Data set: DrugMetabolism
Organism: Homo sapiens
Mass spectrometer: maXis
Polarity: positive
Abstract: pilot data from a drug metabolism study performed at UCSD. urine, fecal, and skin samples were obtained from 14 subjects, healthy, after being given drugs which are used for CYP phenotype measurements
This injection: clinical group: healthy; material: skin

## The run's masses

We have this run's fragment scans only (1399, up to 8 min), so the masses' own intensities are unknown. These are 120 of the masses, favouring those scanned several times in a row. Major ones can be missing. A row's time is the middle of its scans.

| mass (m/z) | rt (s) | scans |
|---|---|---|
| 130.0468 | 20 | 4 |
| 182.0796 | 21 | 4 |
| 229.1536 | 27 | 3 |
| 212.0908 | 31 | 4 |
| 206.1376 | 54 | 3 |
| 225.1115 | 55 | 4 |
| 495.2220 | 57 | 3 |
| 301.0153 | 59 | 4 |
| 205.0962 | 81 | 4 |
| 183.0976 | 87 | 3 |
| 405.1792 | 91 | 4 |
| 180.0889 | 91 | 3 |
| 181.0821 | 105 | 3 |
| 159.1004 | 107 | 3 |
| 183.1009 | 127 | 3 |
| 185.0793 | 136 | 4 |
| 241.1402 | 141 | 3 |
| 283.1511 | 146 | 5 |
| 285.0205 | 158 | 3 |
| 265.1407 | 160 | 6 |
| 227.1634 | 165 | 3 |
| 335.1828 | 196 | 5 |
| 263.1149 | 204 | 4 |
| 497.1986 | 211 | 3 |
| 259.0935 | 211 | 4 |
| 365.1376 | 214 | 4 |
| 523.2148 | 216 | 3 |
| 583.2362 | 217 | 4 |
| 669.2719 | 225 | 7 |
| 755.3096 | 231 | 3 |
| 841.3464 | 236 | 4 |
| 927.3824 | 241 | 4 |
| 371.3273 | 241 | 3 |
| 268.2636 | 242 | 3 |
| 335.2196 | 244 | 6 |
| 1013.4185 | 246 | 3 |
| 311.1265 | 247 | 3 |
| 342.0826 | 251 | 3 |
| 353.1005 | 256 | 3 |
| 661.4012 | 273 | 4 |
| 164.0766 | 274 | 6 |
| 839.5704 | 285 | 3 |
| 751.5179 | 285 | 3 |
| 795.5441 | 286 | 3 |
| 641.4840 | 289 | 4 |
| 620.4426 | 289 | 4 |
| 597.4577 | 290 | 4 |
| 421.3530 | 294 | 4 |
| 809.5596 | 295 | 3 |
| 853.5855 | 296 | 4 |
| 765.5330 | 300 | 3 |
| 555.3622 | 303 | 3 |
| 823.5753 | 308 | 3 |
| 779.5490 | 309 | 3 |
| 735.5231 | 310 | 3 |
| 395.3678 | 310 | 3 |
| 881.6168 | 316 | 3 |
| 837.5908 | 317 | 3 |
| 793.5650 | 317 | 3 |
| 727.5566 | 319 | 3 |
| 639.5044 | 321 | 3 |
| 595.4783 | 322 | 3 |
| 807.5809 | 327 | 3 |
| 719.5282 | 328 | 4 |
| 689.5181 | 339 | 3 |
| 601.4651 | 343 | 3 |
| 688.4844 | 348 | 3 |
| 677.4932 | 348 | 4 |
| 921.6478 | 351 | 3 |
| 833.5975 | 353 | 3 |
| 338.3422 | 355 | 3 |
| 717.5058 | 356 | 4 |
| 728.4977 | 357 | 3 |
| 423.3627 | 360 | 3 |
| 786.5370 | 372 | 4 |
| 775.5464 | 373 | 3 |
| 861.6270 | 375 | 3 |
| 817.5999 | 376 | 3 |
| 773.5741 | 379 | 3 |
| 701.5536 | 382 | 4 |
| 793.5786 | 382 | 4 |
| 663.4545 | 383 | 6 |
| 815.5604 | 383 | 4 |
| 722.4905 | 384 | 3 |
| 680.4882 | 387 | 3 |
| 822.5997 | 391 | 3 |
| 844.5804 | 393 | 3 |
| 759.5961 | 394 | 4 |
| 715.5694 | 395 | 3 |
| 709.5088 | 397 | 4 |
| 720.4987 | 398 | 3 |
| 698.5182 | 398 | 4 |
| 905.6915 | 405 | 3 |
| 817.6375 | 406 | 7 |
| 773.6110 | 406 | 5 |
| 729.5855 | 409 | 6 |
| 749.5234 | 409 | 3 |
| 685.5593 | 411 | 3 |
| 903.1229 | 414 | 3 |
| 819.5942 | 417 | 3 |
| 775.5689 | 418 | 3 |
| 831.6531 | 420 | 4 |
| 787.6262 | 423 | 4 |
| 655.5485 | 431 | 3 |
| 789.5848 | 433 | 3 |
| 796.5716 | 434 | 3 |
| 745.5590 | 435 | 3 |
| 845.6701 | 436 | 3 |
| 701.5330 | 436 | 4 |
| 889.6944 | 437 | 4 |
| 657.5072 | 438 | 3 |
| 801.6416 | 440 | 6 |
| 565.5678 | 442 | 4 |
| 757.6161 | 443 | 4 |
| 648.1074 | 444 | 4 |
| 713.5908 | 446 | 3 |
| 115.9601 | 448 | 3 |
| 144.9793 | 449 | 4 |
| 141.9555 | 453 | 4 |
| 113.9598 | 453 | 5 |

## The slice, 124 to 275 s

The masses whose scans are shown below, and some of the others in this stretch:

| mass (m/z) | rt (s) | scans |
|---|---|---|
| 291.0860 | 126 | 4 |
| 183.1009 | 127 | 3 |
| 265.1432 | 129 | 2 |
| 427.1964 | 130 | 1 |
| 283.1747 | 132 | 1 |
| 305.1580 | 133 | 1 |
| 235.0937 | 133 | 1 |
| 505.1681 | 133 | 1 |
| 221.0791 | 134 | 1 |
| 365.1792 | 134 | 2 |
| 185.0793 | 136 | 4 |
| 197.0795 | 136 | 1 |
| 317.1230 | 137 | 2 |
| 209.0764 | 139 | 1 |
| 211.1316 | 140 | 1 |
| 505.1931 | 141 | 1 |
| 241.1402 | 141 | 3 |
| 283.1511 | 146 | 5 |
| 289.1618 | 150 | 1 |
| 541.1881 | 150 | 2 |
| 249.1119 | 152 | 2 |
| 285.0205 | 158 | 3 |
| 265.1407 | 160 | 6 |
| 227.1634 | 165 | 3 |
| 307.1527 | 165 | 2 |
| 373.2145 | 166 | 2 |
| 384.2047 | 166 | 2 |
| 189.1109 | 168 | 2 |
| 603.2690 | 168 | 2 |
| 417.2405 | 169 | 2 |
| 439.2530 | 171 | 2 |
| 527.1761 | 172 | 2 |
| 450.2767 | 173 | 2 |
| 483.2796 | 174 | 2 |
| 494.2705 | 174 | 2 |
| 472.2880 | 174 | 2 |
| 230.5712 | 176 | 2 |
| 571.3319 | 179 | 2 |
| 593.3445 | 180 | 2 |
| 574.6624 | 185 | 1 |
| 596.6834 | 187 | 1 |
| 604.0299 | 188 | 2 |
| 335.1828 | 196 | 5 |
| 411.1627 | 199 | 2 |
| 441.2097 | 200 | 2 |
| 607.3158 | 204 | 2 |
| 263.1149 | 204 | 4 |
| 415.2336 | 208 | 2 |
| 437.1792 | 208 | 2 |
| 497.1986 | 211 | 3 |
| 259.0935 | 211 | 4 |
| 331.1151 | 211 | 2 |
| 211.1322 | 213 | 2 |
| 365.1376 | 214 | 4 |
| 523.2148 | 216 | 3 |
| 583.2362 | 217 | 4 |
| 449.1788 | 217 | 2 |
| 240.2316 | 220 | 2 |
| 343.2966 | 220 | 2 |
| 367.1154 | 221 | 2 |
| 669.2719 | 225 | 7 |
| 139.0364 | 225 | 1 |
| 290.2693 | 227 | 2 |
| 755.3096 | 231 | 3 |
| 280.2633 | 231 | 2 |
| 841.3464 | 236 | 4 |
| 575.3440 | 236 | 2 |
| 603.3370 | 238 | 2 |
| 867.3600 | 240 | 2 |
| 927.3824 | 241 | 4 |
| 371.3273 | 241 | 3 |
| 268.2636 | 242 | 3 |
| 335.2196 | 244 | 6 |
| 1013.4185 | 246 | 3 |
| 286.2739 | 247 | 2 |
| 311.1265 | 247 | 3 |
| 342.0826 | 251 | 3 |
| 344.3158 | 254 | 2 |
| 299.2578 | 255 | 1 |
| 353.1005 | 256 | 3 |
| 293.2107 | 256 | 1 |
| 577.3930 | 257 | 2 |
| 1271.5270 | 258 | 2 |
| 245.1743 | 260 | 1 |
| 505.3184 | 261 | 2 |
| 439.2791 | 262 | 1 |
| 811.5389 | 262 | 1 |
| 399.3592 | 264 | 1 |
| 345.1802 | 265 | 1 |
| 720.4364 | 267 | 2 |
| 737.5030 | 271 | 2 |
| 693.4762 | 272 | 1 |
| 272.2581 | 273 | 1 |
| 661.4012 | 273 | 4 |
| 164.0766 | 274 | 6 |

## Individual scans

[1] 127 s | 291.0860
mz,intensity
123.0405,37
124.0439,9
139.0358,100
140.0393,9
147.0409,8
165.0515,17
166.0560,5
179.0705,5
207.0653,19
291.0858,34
The ion is C15H15O6+. A better scan would help confirm this. Some main peaks are unassigned, so the spectrum may be mixed.

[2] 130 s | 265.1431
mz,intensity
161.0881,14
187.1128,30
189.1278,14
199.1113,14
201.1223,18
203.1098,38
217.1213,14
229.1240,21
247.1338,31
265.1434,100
The ion is C15H21O4+.

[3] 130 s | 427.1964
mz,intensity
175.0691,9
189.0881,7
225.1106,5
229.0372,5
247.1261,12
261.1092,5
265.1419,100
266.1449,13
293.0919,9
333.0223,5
Ion C21H31O9+, likely [M+H]+ of C21H30O9; structure open. A better scan would help confirm this.
Fragment ions:
265.1419: C15H21O4+
261.1092: C15H17O4+
225.1106: C12H17O4+
189.0881: C12H13O2+

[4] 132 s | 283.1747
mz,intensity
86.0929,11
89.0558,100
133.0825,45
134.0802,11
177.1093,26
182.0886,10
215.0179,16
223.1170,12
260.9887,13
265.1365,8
The ion is C12H27O7+. Some main peaks are unassigned, so the spectrum may be mixed.

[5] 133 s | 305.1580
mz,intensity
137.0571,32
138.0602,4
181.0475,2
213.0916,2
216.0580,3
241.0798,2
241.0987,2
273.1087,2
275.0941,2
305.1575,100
Tentatively Hexaethylene glycol, OCCOCCOCCOCCOCCOCCO (C12H26O7, [M+Na]+). This ion alone may not settle the call.

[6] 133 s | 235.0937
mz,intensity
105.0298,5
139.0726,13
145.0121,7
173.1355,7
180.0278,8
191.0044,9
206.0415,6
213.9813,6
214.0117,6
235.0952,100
Ion formula probably C11H16NaO4+. This ion alone may not settle the call.

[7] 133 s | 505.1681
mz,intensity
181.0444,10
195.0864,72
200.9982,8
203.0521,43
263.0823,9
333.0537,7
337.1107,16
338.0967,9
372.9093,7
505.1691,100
Ion C23H30NaO11+, likely [M+Na]+ of C23H30O11; structure open. A better scan would help confirm this.
Ranked candidates for C23H30O11 [M+Na]+:
Hovetrichoside A, COc1cc(C(CO)C(OC2OC(CO)C(O)C(O)C2O)c2ccc(O)c(OC)c2)ccc1O, p=10%
something else, p=90%
Fragment ions:
505.1691: precursor
333.0537: C14H14NaO8+
200.9982: C5H6NaO7+
195.0864: C7H15O6+
181.0444: C7H10NaO4+

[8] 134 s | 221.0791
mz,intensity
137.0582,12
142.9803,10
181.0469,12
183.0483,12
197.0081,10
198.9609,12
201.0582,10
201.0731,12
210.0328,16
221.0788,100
Ion formula probably C10H14NaO4+. This ion alone may not settle the call.

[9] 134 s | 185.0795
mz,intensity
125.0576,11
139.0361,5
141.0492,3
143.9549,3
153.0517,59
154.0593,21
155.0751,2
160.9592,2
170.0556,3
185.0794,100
The ion is C9H13O4+.

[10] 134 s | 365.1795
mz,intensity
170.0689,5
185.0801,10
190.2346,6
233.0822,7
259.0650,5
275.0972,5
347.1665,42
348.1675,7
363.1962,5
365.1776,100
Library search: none. Tentative formulas, best first: C15H26N4NaO5+, score 0.12. Precursor loses H2O to 347.1665.

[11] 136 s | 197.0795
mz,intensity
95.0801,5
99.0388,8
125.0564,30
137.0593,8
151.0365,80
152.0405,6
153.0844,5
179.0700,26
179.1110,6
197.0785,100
The ion is C10H13O4+. A better scan would help confirm this.

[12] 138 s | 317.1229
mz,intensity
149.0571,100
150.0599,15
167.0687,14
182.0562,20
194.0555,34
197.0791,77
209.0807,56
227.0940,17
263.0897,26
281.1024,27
Ion C14H21O8+, likely [M+H]+ of C14H20O8; structure open.
Fragment ions:
281.1024: C14H17O6+ (2 H2O lost)
263.0897: C14H15O5+ (3 H2O lost)
209.0807: C11H13O4+
197.0791: C10H13O4+
167.0687: C9H11O3+

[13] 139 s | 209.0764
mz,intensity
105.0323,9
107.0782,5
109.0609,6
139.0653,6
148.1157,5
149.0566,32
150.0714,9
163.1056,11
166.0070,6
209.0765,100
Ion formula probably C9H14NaO4+. A better scan would help confirm this.
Fragment ions:
209.0765: precursor
149.0566: C7H10NaO2+ (C2H4O2 lost)
109.0609: C5H10NaO+

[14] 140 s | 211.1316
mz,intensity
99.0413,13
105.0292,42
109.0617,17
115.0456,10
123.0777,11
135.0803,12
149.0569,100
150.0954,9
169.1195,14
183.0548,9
The ion is C12H19O3+. A better scan would help confirm this. Some main peaks are unassigned, so the spectrum may be mixed.

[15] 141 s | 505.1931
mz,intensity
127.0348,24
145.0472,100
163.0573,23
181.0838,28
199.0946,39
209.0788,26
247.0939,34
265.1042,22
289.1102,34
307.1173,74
Ion C22H33O13+, likely [M+H]+ of C22H32O13; structure open.
Fragment ions:
307.1173: C16H19O6+
289.1102: C9H21O10+
265.1042: C14H17O5+
247.0939: C14H15O4+
209.0788: C11H13O4+
199.0946: C10H15O4+
181.0838: C10H13O3+
145.0472: C6H9O4+

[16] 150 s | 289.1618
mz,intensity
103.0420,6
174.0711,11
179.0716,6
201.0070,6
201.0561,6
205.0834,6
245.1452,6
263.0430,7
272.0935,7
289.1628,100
Ion formula probably C14H25O6+. A better scan would help confirm this.

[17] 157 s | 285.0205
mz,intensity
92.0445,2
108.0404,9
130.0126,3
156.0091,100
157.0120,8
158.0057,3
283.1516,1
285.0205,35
[M+H]+ of C10H9ClN4O2S: Sulfachloropyridazine, Nc1ccc(S(=O)(=O)Nc2ccc(Cl)nn2)cc1. Class: Benzene and substituted derivatives.
Ranked candidates for C10H9ClN4O2S [M+H]+:
Sulfachloropyridazine, Nc1ccc(S(=O)(=O)Nc2ccc(Cl)nn2)cc1, p=91%
Sulfaclozine, Nc1ccc(S(=O)(=O)Nc2cncc(Cl)n2)cc1, p=4%
something else, p=5%

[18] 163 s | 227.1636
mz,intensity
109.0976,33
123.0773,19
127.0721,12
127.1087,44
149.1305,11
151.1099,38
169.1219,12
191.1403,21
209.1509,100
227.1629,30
Ion C13H23O3+, likely [M+H]+ of C13H22O3; structure open.
Fragment ions:
227.1629: precursor
209.1509: C13H21O2+ (H2O lost)
191.1403: C13H19O+ (2 H2O lost)
169.1219: C10H17O2+ (C3H6O lost)
151.1099: C10H15O+ (C3H8O2 lost)
149.1305: C11H17+ (C2H6O3 lost)

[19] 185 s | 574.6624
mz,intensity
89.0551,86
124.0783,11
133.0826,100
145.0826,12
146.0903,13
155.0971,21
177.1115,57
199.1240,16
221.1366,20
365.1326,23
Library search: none. No formula scored well. By mass alone: 146.0903 C5H12N3O2+.

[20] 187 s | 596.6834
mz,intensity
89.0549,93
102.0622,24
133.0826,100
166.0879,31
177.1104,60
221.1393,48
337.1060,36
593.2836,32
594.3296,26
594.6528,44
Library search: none. No formula scored well.

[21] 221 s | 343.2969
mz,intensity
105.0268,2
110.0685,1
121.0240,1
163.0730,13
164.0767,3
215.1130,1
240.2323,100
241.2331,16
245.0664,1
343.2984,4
The ion is C19H39N2O3+.
Fragment ions:
240.2323: C15H30NO+
163.0730: C10H11O2+

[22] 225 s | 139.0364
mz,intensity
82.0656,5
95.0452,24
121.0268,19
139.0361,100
Ion C5H8NaO3+, likely [M+Na]+ of C5H8O3; structure open.
Ranked candidates for C5H8O3 [M+Na]+:
Levulinic acid, CC(=O)CCC(=O)O, p=41%
something else, p=59%
Fragment ions:
139.0361: precursor
121.0268: C5H6NaO2+ (H2O lost)
95.0452: C4H8NaO+ (CO2 lost)

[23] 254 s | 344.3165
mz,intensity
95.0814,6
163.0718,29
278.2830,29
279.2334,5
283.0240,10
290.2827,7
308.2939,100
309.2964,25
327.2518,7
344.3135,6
The ion is C20H42NO3+.
Fragment ions:
344.3135: precursor
308.2939: C20H38NO+ (2 H2O lost)
290.2827: C20H36N+ (3 H2O lost)
278.2830: C19H36N+

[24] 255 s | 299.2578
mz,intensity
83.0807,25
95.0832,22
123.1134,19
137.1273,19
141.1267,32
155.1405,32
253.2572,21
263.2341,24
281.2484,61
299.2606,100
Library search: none. No formula scored well. Precursor loses H2O to 281.2484, 2 H2O to 263.2341.

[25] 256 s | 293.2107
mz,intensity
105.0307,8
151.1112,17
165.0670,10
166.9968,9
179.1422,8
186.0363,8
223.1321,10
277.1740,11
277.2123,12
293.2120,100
The ion is C18H29O3+. A better scan would help confirm this.

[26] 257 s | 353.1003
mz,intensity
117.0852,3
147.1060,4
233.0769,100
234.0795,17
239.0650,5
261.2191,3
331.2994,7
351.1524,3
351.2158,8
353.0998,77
Ion C18H18NaO6+, likely [M+Na]+ of C18H18O6; structure open. A better scan would help confirm this.
Ranked candidates for C18H18O6 [M+Na]+:
4-(2-hydroxybenzoyl)oxybutyl 2-hydroxybenzoate, O=C(OCCCCOC(=O)c1ccccc1O)c1ccccc1O (in silico), p=14%
3-(2-hydroxybenzoyl)oxybutyl 2-hydroxybenzoate, CC(CCOC(=O)c1ccccc1O)OC(=O)c1ccccc1O, p=5%
something else, p=81%
Fragment ions:
353.0998: precursor
239.0650: C13H12NaO3+
233.0769: C11H14NaO4+

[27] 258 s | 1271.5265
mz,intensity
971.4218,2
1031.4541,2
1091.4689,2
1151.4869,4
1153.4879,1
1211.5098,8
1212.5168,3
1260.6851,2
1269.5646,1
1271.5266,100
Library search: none. No formula scored well. Precursor loses C2H4O2 to 1211.5098, C6H12O6 to 1091.4689.

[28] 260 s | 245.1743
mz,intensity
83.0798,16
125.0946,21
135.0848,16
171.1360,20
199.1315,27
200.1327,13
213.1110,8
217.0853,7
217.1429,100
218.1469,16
[M+H]+ of C13H24O4; a weak lead is Diethyl azelate, CCOC(=O)CCCCCCCC(=O)OCC or something close to it.
Ranked candidates for C13H24O4 [M+H]+:
Diethyl azelate, CCOC(=O)CCCCCCCC(=O)OCC, p=36%
something else, p=64%
Fragment ions:
217.1429: C11H21O4+ (C2H4 lost)
199.1315: C11H19O3+ (C2H6O lost)
171.1360: C10H19O2+ (C3H6O2 lost)
125.0946: C8H13O+

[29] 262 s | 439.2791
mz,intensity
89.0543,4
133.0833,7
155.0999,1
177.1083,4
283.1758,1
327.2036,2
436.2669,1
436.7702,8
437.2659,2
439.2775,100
Ion formula probably C21H40N2NaO6+. This ion alone may not settle the call.

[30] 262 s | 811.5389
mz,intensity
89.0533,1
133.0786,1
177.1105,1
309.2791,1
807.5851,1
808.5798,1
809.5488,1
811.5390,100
Ion formula probably C43H81NaO10P+. This ion alone may not settle the call.

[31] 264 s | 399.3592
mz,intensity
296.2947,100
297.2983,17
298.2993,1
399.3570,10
[M+H]+ of C23H46N2O3; probably pendecamaine, CCCCCCCCCCCCCCCC(=O)NCCC[N+](C)(C)CC(=O)[O-] or a near isomer.
Fragment ions:
399.3570: precursor
296.2947: C19H38NO+

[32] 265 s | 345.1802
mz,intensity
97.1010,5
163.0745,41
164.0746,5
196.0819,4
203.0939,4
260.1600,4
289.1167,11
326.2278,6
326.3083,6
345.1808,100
Ion formula probably C19H25N2O4+.
Fragment ions:
345.1808: precursor
289.1167: C15H17N2O4+ (C4H8 lost)
163.0745: C10H11O2+
97.1010: C7H13+

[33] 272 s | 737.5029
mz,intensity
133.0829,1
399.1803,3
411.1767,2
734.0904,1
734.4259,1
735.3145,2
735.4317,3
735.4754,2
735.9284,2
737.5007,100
Ion formula probably C36H74NaO13+. A better scan would help confirm this.

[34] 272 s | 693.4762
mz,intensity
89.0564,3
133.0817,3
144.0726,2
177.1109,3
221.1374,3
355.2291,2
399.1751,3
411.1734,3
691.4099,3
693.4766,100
Ion formula probably C34H70NaO12+. A better scan would help confirm this.

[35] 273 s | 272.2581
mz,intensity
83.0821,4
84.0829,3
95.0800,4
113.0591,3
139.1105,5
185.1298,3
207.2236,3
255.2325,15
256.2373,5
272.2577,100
Ion C16H34NO2+, likely [M+H]+ of C16H33NO2; structure open.

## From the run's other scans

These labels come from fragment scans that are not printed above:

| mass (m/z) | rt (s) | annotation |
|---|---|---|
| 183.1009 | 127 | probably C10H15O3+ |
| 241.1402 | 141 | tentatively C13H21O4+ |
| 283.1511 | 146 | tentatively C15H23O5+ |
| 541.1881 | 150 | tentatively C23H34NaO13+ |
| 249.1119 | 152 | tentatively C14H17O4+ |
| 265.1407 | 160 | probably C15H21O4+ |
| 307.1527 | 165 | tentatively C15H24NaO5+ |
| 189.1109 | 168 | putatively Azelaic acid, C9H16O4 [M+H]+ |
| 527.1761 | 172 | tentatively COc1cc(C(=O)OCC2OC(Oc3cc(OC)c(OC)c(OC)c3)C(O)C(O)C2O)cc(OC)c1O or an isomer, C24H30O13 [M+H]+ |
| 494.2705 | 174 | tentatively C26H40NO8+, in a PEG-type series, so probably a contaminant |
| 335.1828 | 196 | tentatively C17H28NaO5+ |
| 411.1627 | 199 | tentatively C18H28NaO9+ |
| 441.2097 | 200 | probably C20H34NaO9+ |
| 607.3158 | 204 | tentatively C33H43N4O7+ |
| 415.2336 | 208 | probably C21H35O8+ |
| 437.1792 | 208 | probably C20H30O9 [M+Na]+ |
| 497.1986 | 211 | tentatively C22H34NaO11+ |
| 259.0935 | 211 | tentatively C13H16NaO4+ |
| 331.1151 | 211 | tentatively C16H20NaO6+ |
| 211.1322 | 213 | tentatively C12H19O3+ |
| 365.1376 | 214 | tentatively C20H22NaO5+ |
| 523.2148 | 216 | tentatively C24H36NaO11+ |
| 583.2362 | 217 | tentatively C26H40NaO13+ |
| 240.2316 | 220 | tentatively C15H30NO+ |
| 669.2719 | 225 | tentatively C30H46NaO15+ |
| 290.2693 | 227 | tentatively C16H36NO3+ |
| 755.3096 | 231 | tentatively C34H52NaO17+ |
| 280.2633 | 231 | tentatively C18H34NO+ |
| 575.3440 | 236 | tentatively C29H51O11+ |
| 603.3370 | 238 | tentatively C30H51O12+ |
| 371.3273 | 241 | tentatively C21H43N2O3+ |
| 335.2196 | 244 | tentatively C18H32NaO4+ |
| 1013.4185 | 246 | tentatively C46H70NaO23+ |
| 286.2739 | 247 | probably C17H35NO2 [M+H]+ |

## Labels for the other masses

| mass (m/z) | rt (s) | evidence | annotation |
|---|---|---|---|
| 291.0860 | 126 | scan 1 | probably C15H15O6+ (the spectrum may be mixed) |
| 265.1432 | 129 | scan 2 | probably C15H21O4+ |
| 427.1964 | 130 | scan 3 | probably C21H30O9 [M+H]+ |
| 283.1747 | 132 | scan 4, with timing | probably [M+H]+ of the molecule that gives 305.1580 (tentatively Hexaethylene glycol), usually a lab contaminant |
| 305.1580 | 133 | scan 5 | tentatively Hexaethylene glycol, C12H26O7 [M+Na]+, usually a lab contaminant |
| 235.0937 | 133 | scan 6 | tentatively C11H16NaO4+ |
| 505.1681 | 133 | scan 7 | probably C23H30O11 [M+Na]+ |
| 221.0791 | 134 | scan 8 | tentatively C10H14NaO4+ |
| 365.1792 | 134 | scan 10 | unassigned |
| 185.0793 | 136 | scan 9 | probably C9H13O4+ |
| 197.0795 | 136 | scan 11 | probably C10H13O4+ |
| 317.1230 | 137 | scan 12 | probably C14H20O8 [M+H]+ |
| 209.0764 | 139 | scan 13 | tentatively C9H14NaO4+ |
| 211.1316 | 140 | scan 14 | probably C12H19O3+ (the spectrum may be mixed) |
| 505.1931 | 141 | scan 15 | probably C22H32O13 [M+H]+ |
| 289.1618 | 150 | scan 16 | tentatively C14H25O6+ |
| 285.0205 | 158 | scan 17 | Sulfachloropyridazine, C10H9ClN4O2S [M+H]+, often an added standard |
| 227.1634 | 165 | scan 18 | probably C13H22O3 [M+H]+ |
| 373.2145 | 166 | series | likely a PEG-type polymer or detergent, in a series 44.026 Da apart in neutral mass |
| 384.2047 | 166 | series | likely a PEG-type polymer or detergent, in a series 44.026 Da apart in neutral mass |
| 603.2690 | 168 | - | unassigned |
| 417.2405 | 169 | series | likely a PEG-type polymer or detergent, in a series 44.026 Da apart in neutral mass |
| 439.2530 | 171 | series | likely a PEG-type polymer or detergent, in a series 44.026 Da apart in neutral mass |
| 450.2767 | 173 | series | likely a PEG-type polymer or detergent, in a series 44.026 Da apart in neutral mass |
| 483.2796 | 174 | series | likely a PEG-type polymer or detergent, in a series 44.026 Da apart in neutral mass |
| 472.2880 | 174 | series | likely a PEG-type polymer or detergent, in a series 44.026 Da apart in neutral mass |
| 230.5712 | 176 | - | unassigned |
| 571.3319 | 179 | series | likely a PEG-type polymer or detergent, in a series 44.026 Da apart in neutral mass |
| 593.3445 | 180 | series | likely a PEG-type polymer or detergent, in a series 44.026 Da apart in neutral mass |
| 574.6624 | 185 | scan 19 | unassigned |
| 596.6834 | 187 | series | likely a PEG-type polymer or detergent, in a series 44.026 Da apart in neutral mass |
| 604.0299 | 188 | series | likely a PEG-type polymer or detergent, in a series 44.026 Da apart in neutral mass |
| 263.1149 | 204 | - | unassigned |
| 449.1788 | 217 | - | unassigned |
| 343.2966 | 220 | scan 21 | C19H39N2O3+ |
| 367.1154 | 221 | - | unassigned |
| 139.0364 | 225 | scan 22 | probably C5H8O3 [M+Na]+ |
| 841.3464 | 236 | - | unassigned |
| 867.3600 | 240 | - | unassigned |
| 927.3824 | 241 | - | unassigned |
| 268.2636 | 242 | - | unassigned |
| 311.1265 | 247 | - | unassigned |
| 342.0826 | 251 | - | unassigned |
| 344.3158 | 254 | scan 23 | C20H42NO3+ |
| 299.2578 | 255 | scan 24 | unassigned |
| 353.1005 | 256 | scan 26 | probably C18H18O6 [M+Na]+ |
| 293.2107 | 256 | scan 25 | probably C18H29O3+ |
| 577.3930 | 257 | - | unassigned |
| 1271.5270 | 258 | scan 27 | unassigned |
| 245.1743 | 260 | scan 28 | tentatively Diethyl azelate or an isomer, C13H24O4 [M+H]+, usually a lab contaminant |
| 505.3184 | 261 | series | likely a PEG-type polymer or detergent, in a series 44.026 Da apart in neutral mass |
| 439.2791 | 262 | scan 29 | tentatively C21H40N2NaO6+ |
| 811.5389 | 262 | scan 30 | tentatively C43H81NaO10P+ |
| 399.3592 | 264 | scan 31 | likely pendecamaine or an isomer, C23H46N2O3 [M+H]+, usually a lab contaminant |
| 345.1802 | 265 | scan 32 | tentatively C19H25N2O4+ |
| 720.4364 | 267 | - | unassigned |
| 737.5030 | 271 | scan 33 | tentatively C36H74NaO13+ |
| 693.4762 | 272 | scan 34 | tentatively C34H70NaO12+ |
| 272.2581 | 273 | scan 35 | probably C16H33NO2 [M+H]+ |
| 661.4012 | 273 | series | likely a PEG-type polymer or detergent, in a series 44.026 Da apart in neutral mass |
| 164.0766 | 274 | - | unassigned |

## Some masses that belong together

- At 133 s, 2 masses probably come from one molecule, tentatively Hexaethylene glycol (C12H26O7), usually a lab contaminant: 305.1580 [M+Na]+ and 283.1747 [M+H]+.